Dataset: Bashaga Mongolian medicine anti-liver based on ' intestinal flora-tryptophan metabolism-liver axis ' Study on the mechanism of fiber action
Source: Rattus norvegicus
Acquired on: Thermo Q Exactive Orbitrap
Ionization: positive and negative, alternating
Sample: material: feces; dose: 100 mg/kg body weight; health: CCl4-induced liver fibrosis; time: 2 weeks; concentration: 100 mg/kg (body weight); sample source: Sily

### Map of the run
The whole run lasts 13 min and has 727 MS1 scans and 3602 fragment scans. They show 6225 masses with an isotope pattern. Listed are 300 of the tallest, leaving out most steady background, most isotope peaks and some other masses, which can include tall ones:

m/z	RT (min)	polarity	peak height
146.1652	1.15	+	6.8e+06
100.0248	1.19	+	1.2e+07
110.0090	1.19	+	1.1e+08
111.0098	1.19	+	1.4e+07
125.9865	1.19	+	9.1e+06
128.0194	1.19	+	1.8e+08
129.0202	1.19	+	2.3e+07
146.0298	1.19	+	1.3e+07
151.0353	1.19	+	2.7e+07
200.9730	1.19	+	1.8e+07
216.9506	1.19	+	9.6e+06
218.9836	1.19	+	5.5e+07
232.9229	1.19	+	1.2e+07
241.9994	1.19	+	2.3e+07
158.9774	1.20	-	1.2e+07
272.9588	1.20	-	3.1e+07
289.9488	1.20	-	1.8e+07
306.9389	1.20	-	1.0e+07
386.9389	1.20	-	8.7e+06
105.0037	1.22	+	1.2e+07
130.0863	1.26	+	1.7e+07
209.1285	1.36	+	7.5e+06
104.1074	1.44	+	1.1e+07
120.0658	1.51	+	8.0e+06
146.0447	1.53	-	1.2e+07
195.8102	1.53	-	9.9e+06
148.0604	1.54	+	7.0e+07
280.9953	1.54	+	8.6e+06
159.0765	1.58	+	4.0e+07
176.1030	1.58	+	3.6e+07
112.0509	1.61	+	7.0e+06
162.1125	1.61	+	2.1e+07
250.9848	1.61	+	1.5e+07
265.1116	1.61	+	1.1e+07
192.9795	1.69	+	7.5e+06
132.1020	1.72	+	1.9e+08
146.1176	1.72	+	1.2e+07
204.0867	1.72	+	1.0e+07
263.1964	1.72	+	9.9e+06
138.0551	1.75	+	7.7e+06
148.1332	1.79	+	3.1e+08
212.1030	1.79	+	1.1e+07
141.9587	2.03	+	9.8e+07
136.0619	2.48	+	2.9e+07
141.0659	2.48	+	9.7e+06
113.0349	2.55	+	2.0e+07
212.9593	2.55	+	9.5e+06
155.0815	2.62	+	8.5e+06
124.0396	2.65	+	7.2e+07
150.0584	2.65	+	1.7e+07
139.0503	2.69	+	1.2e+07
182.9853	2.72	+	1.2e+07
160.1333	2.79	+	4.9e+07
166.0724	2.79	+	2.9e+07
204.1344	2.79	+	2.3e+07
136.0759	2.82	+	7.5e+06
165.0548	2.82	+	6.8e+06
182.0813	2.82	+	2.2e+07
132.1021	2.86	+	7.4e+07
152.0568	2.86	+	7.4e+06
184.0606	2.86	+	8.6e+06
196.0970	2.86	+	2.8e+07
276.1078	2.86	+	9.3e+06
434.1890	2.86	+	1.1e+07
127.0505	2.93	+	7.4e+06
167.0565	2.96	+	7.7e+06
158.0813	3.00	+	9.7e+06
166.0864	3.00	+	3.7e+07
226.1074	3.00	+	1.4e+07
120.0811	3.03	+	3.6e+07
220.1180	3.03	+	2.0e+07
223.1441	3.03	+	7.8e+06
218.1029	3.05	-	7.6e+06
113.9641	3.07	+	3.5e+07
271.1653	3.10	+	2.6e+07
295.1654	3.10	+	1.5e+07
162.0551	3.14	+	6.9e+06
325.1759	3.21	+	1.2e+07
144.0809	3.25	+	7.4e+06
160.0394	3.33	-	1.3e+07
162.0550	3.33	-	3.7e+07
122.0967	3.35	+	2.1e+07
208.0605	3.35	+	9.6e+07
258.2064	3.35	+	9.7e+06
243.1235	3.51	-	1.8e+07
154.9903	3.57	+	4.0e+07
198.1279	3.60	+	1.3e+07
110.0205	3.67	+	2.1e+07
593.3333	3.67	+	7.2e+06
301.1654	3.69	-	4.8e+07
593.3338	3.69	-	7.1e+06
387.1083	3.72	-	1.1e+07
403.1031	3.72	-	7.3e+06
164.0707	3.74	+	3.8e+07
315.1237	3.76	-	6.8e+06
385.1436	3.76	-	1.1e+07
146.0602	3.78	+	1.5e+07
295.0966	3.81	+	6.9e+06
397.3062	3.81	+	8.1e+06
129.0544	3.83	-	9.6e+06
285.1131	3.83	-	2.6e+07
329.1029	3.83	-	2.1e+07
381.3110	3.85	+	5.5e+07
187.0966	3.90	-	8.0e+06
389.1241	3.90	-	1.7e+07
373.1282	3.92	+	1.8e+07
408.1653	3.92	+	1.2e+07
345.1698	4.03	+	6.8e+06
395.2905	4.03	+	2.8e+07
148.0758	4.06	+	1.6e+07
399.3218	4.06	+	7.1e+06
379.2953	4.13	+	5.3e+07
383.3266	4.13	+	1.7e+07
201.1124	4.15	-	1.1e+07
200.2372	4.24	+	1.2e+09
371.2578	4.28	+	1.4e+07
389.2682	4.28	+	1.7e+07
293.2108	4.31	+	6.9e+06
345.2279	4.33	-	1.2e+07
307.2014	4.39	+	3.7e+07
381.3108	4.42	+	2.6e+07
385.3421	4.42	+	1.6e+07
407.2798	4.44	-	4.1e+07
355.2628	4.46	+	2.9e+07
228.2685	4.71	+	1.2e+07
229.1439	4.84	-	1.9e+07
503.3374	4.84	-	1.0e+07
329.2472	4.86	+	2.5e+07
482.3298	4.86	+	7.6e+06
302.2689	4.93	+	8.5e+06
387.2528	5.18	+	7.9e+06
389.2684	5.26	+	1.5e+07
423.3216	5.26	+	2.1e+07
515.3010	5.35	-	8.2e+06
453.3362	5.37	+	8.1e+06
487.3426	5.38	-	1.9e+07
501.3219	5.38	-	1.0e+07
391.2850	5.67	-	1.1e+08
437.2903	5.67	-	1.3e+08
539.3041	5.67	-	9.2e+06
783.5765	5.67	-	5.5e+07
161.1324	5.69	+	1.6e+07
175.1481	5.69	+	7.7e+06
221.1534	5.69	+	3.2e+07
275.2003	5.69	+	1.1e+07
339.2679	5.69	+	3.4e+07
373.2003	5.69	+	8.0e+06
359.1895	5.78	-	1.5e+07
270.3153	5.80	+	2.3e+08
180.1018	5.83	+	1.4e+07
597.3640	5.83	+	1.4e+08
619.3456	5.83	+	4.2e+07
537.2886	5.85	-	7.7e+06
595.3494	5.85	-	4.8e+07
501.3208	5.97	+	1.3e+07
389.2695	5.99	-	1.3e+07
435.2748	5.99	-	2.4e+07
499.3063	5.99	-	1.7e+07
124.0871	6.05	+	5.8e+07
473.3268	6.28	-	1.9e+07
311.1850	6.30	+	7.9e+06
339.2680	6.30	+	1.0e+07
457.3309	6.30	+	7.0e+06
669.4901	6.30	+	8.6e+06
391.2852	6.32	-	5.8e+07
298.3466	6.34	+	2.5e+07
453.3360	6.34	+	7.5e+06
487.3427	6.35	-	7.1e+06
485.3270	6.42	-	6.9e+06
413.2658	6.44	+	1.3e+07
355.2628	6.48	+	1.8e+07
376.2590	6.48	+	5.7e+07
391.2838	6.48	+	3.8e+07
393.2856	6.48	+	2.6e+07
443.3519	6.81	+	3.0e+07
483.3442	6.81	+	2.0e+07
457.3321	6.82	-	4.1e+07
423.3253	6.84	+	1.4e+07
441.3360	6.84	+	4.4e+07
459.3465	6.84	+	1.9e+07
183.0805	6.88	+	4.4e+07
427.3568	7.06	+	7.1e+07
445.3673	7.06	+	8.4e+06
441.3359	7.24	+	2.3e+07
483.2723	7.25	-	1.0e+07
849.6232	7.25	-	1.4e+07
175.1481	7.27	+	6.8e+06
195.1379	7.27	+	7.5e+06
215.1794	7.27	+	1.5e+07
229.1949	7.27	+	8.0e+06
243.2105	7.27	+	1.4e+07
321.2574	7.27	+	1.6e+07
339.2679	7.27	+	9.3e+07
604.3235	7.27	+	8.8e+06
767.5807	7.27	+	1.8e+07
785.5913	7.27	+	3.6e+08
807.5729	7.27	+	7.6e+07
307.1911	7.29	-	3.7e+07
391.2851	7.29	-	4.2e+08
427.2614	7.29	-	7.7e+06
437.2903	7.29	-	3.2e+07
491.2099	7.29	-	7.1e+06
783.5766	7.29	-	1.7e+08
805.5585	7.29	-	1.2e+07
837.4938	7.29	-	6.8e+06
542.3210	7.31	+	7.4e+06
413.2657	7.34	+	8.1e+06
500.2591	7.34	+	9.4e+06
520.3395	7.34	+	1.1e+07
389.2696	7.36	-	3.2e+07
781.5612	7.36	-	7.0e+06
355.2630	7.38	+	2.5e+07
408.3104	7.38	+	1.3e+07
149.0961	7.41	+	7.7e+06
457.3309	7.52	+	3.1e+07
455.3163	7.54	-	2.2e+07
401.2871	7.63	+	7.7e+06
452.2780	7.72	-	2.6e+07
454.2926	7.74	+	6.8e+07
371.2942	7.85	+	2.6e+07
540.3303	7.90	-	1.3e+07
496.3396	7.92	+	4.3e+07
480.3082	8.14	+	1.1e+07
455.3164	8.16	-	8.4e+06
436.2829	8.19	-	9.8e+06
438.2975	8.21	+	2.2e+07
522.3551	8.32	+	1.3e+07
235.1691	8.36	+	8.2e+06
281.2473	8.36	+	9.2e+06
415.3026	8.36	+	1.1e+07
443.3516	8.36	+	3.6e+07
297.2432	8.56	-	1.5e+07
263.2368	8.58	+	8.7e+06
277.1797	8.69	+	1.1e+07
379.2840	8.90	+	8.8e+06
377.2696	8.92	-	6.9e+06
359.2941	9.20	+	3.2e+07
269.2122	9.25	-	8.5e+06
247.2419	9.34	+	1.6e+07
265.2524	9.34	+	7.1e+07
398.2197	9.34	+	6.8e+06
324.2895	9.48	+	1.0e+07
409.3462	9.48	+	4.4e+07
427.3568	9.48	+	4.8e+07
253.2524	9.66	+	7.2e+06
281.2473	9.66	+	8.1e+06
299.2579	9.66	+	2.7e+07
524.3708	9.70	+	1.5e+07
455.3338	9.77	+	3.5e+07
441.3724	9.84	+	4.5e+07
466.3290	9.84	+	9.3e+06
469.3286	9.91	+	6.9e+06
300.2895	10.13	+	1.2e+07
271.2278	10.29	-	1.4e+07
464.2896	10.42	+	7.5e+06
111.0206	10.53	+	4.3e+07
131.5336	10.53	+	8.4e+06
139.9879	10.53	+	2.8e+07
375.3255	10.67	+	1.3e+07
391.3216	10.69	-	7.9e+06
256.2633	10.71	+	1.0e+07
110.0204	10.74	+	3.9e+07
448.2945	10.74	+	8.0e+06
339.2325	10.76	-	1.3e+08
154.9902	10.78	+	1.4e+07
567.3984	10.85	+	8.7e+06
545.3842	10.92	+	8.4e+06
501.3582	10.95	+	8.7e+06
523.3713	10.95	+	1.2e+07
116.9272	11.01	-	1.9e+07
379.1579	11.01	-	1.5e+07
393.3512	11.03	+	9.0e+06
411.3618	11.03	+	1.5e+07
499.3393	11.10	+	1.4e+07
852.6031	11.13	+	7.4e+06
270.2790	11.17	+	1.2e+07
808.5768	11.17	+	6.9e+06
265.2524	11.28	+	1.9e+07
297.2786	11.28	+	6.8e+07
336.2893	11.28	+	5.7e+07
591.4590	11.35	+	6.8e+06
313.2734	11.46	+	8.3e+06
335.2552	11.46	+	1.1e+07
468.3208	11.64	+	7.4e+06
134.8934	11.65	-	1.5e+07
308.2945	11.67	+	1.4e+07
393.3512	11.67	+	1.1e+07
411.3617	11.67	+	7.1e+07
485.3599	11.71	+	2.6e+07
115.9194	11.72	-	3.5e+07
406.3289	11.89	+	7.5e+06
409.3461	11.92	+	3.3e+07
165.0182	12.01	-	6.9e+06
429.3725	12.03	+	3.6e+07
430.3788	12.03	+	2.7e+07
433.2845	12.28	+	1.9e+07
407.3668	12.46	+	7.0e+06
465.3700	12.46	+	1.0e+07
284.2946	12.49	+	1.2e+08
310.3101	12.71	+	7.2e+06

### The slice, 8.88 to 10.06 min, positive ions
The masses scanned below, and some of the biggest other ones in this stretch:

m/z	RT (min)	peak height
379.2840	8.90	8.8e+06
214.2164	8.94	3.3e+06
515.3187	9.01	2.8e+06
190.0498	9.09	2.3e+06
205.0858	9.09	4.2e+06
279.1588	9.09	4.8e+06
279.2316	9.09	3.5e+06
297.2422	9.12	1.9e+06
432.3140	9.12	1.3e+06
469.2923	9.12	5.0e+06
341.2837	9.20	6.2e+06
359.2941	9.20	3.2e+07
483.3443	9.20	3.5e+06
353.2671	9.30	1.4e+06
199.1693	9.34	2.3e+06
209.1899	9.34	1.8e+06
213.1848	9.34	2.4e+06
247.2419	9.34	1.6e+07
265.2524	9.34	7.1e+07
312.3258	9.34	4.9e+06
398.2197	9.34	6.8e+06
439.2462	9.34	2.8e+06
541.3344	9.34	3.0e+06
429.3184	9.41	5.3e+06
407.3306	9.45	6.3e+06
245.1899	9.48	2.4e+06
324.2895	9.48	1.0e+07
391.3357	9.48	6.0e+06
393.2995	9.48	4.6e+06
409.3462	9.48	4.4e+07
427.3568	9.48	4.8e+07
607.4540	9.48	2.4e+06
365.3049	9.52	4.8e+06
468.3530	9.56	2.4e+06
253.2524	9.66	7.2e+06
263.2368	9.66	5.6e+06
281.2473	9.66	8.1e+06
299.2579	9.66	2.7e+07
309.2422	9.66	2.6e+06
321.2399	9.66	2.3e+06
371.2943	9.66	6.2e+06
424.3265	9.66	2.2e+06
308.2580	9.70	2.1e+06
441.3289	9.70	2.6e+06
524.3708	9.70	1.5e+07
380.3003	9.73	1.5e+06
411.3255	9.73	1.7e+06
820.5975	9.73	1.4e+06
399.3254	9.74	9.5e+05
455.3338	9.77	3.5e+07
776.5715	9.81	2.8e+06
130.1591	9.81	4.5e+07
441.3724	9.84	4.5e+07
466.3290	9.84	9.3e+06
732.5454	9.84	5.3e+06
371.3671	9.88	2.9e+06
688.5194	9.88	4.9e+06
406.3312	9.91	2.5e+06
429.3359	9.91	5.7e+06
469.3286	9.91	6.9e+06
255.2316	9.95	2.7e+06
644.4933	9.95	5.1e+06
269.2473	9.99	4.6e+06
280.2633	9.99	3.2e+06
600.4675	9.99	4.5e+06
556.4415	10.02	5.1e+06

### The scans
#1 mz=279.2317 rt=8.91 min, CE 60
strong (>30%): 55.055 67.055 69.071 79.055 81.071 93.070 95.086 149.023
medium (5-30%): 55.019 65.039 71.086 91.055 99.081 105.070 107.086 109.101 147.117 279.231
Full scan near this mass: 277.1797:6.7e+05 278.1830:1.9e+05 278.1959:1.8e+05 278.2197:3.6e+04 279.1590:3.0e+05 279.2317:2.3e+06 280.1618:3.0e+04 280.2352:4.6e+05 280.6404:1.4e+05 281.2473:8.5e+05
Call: Tentatively the lipid FA 18:2;O (C18H32O3, [M+H-H2O]+). (p = 0.53).
Peak assignments: 55.019 = C3H3O+; 55.055 = C4H7+; 65.039 = C5H5+; 67.055 = C5H7+; 69.071 = C5H9+; 71.086 = C5H11+; 79.055 = C6H7+; 81.071 = C6H9+; 91.055 = C7H7+; 93.070 = C7H9+; 95.086 = C7H11+; 99.081 = C6H11O+; 105.070 = C8H9+; 107.086 = C8H11+; 109.101 = C8H13+; 147.117 = C11H15+; 279.231 = precursor

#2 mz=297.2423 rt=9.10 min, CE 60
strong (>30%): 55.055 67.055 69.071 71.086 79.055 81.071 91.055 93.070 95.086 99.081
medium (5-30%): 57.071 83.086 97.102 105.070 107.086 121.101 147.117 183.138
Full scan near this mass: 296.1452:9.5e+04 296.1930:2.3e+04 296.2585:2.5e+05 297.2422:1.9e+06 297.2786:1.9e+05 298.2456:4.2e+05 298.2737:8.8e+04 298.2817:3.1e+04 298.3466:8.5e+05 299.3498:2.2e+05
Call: Tentatively the lipid FA 18:2;O (C18H32O3, [M+H]+). (p = 0.60).
Peak assignments: 55.055 = C4H7+; 57.071 = C4H9+; 67.055 = C5H7+; 69.071 = C5H9+; 71.086 = C5H11+; 79.055 = C6H7+; 81.071 = C6H9+; 83.086 = C6H11+; 91.055 = C7H7+; 93.070 = C7H9+; 95.086 = C7H11+; 97.102 = C7H13+; 99.081 = C6H11O+; 105.070 = C8H9+; 107.086 = C8H11+; 121.101 = C9H13+; 147.117 = C11H15+; 183.138 = C11H19O2+

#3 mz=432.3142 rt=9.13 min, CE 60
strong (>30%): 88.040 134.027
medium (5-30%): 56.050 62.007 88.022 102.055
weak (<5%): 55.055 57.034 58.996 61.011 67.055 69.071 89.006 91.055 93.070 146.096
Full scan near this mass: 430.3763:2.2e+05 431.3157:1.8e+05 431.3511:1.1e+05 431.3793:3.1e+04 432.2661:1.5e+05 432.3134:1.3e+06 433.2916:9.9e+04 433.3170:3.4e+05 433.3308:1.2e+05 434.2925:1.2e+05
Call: Ranked ion formulas (unconfirmed): C23H46NO4S+ 0.87. If right, neutral C23H45NO4S, [M+H]+. Under C23H46NO4S+: fragment formulas: 134.027 C4H8NO2S+, 102.055 C4H8NO2+, 88.040 C3H6NO2+, 88.022 C3H6NS+, 62.007 CH4NS+, 56.050 C3H6N+. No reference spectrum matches.

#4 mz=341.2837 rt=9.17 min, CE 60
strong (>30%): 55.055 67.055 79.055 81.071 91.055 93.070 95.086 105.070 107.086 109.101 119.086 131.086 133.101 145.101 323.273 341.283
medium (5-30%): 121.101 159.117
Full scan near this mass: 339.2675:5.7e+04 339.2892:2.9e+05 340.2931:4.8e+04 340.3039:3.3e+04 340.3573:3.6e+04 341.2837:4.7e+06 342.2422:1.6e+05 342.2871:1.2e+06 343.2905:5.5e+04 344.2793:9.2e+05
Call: Fragments with one fitting formula: 131.086 C10H11+, 121.101 C9H13+, 119.086 C9H11+, 109.101 C8H13+, 107.086 C8H11+, 105.070 C8H9+, 95.086 C7H11+, 93.070 C7H9+, 91.055 C7H7+, 81.071 C6H9+, 79.055 C6H7+, 67.055 C5H7+. Formula: undetermined. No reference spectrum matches.

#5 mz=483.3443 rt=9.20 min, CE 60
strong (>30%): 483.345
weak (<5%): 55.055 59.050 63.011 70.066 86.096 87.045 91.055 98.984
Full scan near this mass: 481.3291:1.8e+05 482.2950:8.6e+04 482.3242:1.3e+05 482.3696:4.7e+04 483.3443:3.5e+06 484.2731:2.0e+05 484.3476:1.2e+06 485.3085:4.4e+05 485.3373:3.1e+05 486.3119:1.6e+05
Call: Fragments with one fitting formula: 91.055 C7H7+, 87.045 C4H7O2+, 86.096 C5H12N+, 59.050 C3H7O+, 55.055 C4H7+. Formula: undetermined. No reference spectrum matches.

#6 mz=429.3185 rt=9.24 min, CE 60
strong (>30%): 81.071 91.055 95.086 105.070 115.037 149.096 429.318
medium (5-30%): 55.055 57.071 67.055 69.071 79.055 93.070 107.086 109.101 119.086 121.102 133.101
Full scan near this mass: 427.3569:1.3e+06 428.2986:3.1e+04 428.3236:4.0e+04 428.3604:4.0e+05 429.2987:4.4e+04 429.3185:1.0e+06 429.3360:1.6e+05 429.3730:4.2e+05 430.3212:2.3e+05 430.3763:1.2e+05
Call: Fragments with one fitting formula: 121.102 C9H13+, 119.086 C9H11+, 109.101 C8H13+, 107.086 C8H11+, 105.070 C8H9+, 95.086 C7H11+, 93.070 C7H9+, 91.055 C7H7+, 81.071 C6H9+, 79.055 C6H7+, 69.071 C5H9+, 67.055 C5H7+. Formula: undetermined. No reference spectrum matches.

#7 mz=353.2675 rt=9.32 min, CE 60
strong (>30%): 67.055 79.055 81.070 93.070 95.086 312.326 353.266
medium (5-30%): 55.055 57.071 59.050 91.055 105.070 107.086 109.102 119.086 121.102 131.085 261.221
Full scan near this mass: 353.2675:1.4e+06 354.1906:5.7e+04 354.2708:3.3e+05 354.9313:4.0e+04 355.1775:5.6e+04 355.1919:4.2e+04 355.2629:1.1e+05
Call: Probably MG 18:3, C21H36O4, as [M+H]+. This scan alone may not settle the call. (p = 0.70).
Peak assignments: 55.055 = C4H7+; 57.071 = C4H9+; 59.050 = C3H7O+; 67.055 = C5H7+; 79.055 = C6H7+; 81.070 = C6H9+; 91.055 = C7H7+; 93.070 = C7H9+; 95.086 = C7H11+; 105.070 = C8H9+; 107.086 = C8H11+; 109.102 = C8H13+; 119.086 = C9H11+; 121.102 = C9H13+; 131.085 = C10H11+; 353.266 = precursor

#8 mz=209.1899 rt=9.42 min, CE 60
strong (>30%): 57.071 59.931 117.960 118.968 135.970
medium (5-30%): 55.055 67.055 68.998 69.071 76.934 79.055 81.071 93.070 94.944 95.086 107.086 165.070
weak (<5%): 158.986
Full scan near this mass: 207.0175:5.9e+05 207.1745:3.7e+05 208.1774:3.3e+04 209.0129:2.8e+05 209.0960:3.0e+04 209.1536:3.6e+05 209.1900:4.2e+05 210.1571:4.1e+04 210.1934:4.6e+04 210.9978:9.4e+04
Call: Best ion formula, uncertain: C14H25O+. Some main peaks are unassigned, so the spectrum may be mixed. The spectrum may be mixed.

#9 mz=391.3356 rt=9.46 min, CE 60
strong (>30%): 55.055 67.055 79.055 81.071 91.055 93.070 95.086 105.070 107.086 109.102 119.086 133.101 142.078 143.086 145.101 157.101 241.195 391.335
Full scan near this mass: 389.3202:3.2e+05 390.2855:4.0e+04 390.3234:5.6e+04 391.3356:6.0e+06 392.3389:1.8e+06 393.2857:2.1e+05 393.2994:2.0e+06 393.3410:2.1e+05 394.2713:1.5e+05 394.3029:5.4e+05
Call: Best ion formula, uncertain: C29H43+. (p = 0.68).
Peak assignments: 55.055 = C4H7+; 67.055 = C5H7+; 79.055 = C6H7+; 81.071 = C6H9+; 91.055 = C7H7+; 93.070 = C7H9+; 95.086 = C7H11+; 105.070 = C8H9+; 107.086 = C8H11+; 109.102 = C8H13+; 119.086 = C9H11+; 133.101 = C10H13+; 142.078 = C11H10+•; 143.086 = C11H11+; 145.101 = C11H13+; 157.101 = C12H13+; 391.335 = precursor

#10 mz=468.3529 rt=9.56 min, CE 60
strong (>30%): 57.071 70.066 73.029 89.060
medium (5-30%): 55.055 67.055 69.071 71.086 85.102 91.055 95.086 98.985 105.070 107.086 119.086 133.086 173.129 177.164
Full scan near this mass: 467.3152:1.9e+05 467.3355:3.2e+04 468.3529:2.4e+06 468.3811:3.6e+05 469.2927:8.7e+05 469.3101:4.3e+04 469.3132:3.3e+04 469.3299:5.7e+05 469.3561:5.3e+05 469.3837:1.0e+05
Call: Best ion formula, uncertain: C23H50NO8+. This spectrum alone may not be enough to confirm it. (p = 0.77).
Peak assignments: 55.055 = C4H7+; 57.071 = C4H9+; 67.055 = C5H7+; 69.071 = C5H9+; 71.086 = C5H11+; 73.029 = C3H5O2+; 85.102 = C6H13+; 89.060 = C4H9O2+; 91.055 = C7H7+; 95.086 = C7H11+; 105.070 = C8H9+; 107.086 = C8H11+; 119.086 = C9H11+; 133.086 = C6H13O3+; 177.164 = C13H21+

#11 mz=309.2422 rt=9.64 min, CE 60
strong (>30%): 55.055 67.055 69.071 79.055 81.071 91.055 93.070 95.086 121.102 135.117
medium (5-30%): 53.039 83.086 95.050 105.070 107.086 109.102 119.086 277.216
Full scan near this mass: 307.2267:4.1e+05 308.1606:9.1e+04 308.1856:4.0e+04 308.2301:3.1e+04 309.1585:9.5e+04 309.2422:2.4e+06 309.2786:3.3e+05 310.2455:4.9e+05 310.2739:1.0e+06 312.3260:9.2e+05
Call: Tentatively the lipid MG 16:2 (C19H34O4, [M+H-H2O]+). (p = 0.57).
Peak assignments: 53.039 = C4H5+; 55.055 = C4H7+; 67.055 = C5H7+; 69.071 = C5H9+; 79.055 = C6H7+; 81.071 = C6H9+; 83.086 = C6H11+; 91.055 = C7H7+; 93.070 = C7H9+; 95.050 = C6H7O+; 95.086 = C7H11+; 105.070 = C8H9+; 107.086 = C8H11+; 109.102 = C8H13+; 119.086 = C9H11+; 121.102 = C9H13+; 135.117 = C10H15+

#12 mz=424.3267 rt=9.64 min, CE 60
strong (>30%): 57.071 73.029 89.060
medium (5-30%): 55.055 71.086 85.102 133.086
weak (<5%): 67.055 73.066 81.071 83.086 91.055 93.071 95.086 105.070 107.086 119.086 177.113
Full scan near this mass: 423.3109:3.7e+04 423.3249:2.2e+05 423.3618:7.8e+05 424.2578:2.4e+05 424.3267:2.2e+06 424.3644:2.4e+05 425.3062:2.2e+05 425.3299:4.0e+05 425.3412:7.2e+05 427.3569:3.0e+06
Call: C21H46NO7+; most likely C21H42O7 as [M+NH4]+. No structure assigned. (p = 0.78). Class: Carboxylic acids and derivatives.
Peak assignments: 55.055 = C4H7+; 57.071 = C4H9+; 67.055 = C5H7+; 71.086 = C5H11+; 73.029 = C3H5O2+; 85.102 = C6H13+; 89.060 = C4H9O2+; 91.055 = C7H7+; 133.086 = C6H13O3+
Chance of each structure for C21H42O7 [M+NH4]+: 0.17 CCCCCCCCCCOCCOCCOCCOCCOCCOC=O (in silico); 0.83 not listed

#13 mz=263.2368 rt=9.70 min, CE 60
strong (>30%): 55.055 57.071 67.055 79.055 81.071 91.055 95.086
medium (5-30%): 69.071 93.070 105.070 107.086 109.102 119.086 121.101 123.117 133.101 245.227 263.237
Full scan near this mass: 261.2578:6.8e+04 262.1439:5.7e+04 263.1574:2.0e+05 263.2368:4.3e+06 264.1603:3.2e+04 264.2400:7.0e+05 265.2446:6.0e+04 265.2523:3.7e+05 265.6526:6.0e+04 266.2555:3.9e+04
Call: Ion formula C18H31O+; adduct and structure open. (p = 1.00). Class: Fatty Acyls.
Peak assignments: 55.055 = C4H7+; 57.071 = C4H9+; 67.055 = C5H7+; 69.071 = C5H9+; 79.055 = C6H7+; 81.071 = C6H9+; 91.055 = C7H7+; 93.070 = C7H9+; 95.086 = C7H11+; 105.070 = C8H9+; 107.086 = C8H11+; 109.102 = C8H13+; 119.086 = C9H11+; 121.101 = C9H13+; 123.117 = C9H15+; 133.101 = C10H13+; 245.227 = C18H29+ loss of H2O; 263.237 = precursor

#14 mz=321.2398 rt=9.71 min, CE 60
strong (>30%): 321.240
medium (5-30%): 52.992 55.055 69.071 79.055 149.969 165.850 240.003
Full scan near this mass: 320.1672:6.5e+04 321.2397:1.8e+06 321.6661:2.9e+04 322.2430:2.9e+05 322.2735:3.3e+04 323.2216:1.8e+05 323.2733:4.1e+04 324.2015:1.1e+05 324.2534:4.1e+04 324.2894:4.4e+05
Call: Ion formula C18H34NaO3+; adduct and structure open. Another ion of the same compound would help confirm this.

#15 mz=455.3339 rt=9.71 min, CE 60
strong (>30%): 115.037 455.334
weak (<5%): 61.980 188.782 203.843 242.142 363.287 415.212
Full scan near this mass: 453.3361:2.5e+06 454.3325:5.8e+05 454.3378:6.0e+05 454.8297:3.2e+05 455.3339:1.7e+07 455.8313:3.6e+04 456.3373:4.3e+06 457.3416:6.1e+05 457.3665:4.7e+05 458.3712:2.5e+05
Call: C24H48NaO6+; most likely C24H48O6 as [M+Na]+. No structure assigned. This scan alone may not settle the call. (p = 0.93).
Peak assignments: 115.037 = C3H8NaO3+; 455.334 = precursor

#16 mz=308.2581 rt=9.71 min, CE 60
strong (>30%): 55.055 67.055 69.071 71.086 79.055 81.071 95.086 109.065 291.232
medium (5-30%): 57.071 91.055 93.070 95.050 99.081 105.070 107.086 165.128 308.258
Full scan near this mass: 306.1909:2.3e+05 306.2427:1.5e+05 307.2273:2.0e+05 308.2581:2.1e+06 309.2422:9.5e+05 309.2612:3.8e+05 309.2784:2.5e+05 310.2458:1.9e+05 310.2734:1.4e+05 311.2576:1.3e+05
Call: Ion formula C19H34NO2+; adduct and structure open. (p = 0.98).
Peak assignments: 55.055 = C4H7+; 57.071 = C4H9+; 67.055 = C5H7+; 69.071 = C5H9+; 71.086 = C5H11+; 79.055 = C6H7+; 81.071 = C6H9+; 91.055 = C7H7+; 93.070 = C7H9+; 95.050 = C6H7O+; 95.086 = C7H11+; 99.081 = C6H11O+; 105.070 = C8H9+; 107.086 = C8H11+; 109.065 = C7H9O+; 165.128 = C11H17O+; 308.258 = precursor

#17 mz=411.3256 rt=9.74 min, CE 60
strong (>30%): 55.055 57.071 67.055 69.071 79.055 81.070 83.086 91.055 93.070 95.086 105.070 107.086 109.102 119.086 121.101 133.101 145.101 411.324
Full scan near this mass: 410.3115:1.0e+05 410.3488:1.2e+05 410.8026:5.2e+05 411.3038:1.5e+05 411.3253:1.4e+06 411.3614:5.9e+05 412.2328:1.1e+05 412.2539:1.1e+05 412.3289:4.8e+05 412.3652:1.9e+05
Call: Ranked ion formulas (unconfirmed): C28H43O2+ 0.88. Under C28H43O2+: assigned ions: 145.101 C11H13+, 133.101 C10H13+, 121.101 C9H13+, 119.086 C9H11+, 109.102 C8H13+, 107.086 C8H11+, 105.070 C8H9+, 95.086 C7H11+, 93.070 C7H9+, 91.055 C7H7+, 83.086 C6H11+, 81.070 C6H9+, 79.055 C6H7+, 69.071 C5H9+, 67.055 C5H7+, 57.071 C4H9+, 55.055 C4H7+. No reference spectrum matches.

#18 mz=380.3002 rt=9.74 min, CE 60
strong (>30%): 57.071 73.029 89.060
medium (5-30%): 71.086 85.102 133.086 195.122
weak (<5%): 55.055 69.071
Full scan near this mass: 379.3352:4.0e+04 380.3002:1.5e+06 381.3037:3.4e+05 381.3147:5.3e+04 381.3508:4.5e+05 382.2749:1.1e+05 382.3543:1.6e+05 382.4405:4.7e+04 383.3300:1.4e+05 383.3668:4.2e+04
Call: C19H42NO6+; most likely C19H38O6 as [M+NH4]+. No structure assigned. (p = 0.89).
Peak assignments: 57.071 = C4H9+; 71.086 = C5H11+; 73.029 = C3H5O2+; 85.102 = C6H13+; 89.060 = C4H9O2+; 133.086 = C6H13O3+

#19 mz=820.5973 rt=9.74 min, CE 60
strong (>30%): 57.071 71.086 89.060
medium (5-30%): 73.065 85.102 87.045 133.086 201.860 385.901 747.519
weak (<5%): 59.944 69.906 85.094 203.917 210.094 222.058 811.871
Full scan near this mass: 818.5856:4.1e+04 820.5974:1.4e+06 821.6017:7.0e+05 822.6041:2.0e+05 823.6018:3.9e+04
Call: C40H86NO15+; most likely C40H82O15 as [M+NH4]+. No structure assigned. (p = 0.84).
Peak assignments: 57.071 = C4H9+; 71.086 = C5H11+; 73.065 = C4H9O+; 85.102 = C6H13+; 87.045 = C4H7O2+; 89.060 = C4H9O2+; 133.086 = C6H13O3+

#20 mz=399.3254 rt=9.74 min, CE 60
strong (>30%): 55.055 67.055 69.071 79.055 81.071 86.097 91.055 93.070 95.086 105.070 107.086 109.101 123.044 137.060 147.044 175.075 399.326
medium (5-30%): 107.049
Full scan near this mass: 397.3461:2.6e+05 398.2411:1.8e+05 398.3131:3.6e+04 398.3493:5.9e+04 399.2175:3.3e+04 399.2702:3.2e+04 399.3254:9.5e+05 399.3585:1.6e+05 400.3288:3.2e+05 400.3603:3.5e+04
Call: Fragments with one fitting formula: 123.044 C7H7O2+, 109.101 C8H13+, 107.086 C8H11+, 107.049 C7H7O+, 105.070 C8H9+, 95.086 C7H11+, 93.070 C7H9+, 91.055 C7H7+, 86.097 C5H12N+, 81.071 C6H9+, 79.055 C6H7+. Formula: undetermined. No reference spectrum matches.

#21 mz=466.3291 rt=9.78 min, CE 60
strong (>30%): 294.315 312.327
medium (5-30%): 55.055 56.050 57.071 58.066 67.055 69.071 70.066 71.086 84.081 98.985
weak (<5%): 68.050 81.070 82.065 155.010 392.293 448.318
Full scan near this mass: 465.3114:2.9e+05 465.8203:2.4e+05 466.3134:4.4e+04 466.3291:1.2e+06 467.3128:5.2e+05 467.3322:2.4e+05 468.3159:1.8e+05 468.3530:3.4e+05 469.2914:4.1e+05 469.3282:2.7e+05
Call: Ion formula C23H49NO6P+; adduct and structure open. (p = 1.00). Class: Glycerophospholipids.
Peak assignments: 55.055 = C4H7+; 56.050 = C3H6N+; 57.071 = C4H9+; 58.066 = C3H8N+; 67.055 = C5H7+; 69.071 = C5H9+; 70.066 = C4H8N+; 71.086 = C5H11+; 81.070 = C6H9+; 84.081 = C5H10N+; 98.985 = H4O4P+; 312.327 = C20H42NO+; 392.293 = C20H43NO4P+ loss of C3H6O2

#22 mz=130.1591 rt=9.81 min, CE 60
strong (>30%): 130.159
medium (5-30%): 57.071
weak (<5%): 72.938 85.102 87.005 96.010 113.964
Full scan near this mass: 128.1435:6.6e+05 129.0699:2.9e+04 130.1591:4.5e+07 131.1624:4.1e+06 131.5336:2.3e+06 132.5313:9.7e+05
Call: Best ion formula, uncertain: C8H20N+. (p = 0.57).
Peak assignments: 57.071 = C4H9+ loss of C4H11N; 85.102 = C6H13+ loss of C2H7N; 130.159 = precursor

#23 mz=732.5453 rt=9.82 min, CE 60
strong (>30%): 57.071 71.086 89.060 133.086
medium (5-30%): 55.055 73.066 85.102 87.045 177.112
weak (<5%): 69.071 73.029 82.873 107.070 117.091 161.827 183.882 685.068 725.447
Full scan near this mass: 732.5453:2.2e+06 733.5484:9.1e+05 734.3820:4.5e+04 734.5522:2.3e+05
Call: Tentatively CCCCCCCCCCCCOCCOCCOCCOCCOCCOCCOCCOCCOCCOCCOCCOCCO or a related isomer (C36H74O13, [M+NH4]+). (p = 0.55). Class: Organooxygen compounds.
Peak assignments: 55.055 = C4H7+; 57.071 = C4H9+; 71.086 = C5H11+; 73.029 = C3H5O2+; 73.066 = C4H9O+; 85.102 = C6H13+; 87.045 = C4H7O2+; 89.060 = C4H9O2+; 133.086 = C6H13O3+; 177.112 = C8H17O4+

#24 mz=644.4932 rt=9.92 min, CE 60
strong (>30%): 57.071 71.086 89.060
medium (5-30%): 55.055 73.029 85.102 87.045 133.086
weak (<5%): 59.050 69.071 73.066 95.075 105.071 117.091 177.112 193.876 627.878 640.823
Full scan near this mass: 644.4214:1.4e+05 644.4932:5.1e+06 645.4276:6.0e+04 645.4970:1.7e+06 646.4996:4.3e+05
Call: Tentatively CCCCCCCCCCCCOCCOCCOCCOCCOCCOCCOCCOCCOCCOCCO or a related isomer (C32H66O11, [M+NH4]+). (p = 0.52). Class: Organooxygen compounds.
Peak assignments: 55.055 = C4H7+; 57.071 = C4H9+; 71.086 = C5H11+; 73.029 = C3H5O2+; 73.066 = C4H9O+; 85.102 = C6H13+; 87.045 = C4H7O2+; 89.060 = C4H9O2+; 133.086 = C6H13O3+

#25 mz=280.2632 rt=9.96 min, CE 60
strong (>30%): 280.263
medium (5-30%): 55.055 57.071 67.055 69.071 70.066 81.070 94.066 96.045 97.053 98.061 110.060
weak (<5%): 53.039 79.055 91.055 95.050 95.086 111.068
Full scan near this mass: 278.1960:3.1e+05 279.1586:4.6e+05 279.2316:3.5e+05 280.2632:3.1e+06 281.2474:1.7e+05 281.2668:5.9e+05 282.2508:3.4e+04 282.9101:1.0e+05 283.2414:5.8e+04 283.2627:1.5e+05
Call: C18H34NO+; most likely C18H33NO as [M+H]+. No structure assigned. (p = 0.84).
Peak assignments: 53.039 = C4H5+; 55.055 = C4H7+; 57.071 = C4H9+; 67.055 = C5H7+; 69.071 = C5H9+; 70.066 = C4H8N+; 79.055 = C6H7+; 81.070 = C6H9+; 91.055 = C7H7+; 94.066 = C6H8N+; 95.050 = C6H7O+; 95.086 = C7H11+; 96.045 = C5H6NO+; 98.061 = C5H8NO+; 110.060 = C6H8NO+; 280.263 = precursor

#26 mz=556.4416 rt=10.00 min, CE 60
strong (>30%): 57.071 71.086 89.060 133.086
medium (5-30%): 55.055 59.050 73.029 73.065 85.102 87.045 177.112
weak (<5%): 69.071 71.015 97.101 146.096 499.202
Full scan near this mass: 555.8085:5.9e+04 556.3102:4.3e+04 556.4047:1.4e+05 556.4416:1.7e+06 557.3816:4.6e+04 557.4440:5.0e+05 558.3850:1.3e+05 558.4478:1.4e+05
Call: Likely Octaethylene glycol monododecyl ether, CCCCCCCCCCCCOCCOCCOCCOCCOCCOCCOCCOCCO or a close isomer (C28H58O9, [M+NH4]+). (p = 0.74). Class: Organooxygen compounds.
Peak assignments: 55.055 = C4H7+; 57.071 = C4H9+; 59.050 = C3H7O+; 71.086 = C5H11+; 73.029 = C3H5O2+; 73.065 = C4H9O+; 85.102 = C6H13+; 87.045 = C4H7O2+; 89.060 = C4H9O2+; 133.086 = C6H13O3+; 177.112 = C8H17O4+

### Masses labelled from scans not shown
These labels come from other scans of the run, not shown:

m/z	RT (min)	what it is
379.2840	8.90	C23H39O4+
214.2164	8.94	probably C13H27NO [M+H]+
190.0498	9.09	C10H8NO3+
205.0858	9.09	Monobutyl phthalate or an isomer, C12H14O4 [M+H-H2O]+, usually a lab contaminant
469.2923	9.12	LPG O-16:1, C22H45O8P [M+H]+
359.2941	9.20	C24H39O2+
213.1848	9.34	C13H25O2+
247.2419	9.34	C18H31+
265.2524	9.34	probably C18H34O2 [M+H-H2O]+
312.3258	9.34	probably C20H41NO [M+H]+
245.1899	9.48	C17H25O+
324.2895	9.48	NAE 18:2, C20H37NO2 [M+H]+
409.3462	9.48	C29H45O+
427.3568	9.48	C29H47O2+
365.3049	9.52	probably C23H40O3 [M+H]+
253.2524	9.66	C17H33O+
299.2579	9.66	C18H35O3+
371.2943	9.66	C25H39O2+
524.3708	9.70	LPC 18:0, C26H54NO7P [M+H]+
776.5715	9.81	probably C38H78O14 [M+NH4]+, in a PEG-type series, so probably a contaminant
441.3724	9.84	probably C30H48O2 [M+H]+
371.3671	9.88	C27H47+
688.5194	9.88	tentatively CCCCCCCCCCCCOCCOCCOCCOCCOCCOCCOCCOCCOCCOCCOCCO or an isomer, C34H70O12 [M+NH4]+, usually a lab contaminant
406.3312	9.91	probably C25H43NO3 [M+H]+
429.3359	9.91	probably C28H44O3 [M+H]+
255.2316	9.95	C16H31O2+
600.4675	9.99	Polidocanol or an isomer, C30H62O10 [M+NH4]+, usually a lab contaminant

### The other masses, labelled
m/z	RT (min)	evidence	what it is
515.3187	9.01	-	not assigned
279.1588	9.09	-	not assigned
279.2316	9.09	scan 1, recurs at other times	tentatively FA 18:2;O, C18H32O3 [M+H-H2O]+ (perhaps background, or a peak's tail)
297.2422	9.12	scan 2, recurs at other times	tentatively FA 18:2;O, C18H32O3 [M+H]+ (perhaps background, or a peak's tail)
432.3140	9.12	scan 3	not assigned
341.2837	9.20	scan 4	not assigned
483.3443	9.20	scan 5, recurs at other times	not assigned (perhaps background, or a peak's tail)
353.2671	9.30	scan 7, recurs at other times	likely MG 18:3, C21H36O4 [M+H]+ (perhaps background, or a peak's tail)
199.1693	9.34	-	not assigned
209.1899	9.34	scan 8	tentatively C14H25O+ (the spectrum may be mixed)
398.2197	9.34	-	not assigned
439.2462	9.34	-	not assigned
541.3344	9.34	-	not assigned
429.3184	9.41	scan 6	not assigned
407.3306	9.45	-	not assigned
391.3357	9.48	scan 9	tentatively C29H43+
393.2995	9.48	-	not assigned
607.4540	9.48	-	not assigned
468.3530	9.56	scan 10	tentatively C23H50NO8+
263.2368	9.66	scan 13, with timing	probably [M+H-2H2O]+ of the molecule that gives 299.2579 (C18H34O3)
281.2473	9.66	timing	probably [M+H-H2O]+ of the molecule that gives 299.2579 (C18H34O3)
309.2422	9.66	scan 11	tentatively MG 16:2, C19H34O4 [M+H-H2O]+
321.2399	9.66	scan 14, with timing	probably [M+Na]+ of the molecule that gives 299.2579 (C18H34O3)
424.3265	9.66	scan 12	probably C21H42O7 [M+NH4]+
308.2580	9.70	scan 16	C19H34NO2+
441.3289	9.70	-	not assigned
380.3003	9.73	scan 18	probably C19H38O6 [M+NH4]+
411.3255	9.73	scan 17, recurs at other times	not assigned (perhaps background, or a peak's tail)
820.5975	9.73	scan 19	probably C40H82O15 [M+NH4]+
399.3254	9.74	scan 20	not assigned
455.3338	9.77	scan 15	probably C24H48O6 [M+Na]+
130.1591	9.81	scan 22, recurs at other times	tentatively C8H20N+ (perhaps background, or a peak's tail)
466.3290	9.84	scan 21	C23H49NO6P+
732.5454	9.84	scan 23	tentatively CCCCCCCCCCCCOCCOCCOCCOCCOCCOCCOCCOCCOCCOCCOCCOCCO or an isomer, C36H74O13 [M+NH4]+, usually a lab contaminant
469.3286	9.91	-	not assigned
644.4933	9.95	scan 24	tentatively CCCCCCCCCCCCOCCOCCOCCOCCOCCOCCOCCOCCOCCOCCO or an isomer, C32H66O11 [M+NH4]+, usually a lab contaminant
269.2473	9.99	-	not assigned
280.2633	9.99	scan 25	probably C18H33NO [M+H]+
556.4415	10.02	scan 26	likely Octaethylene glycol monododecyl ether or an isomer, C28H58O9 [M+NH4]+, usually a lab contaminant

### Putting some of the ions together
- At 9.66 min, 4 masses probably come from one molecule, C18H34O3: 299.2579 [M+H]+, 321.2399 [M+Na]+, 281.2473 [M+H-H2O]+ and 263.2368 [M+H-2H2O]+.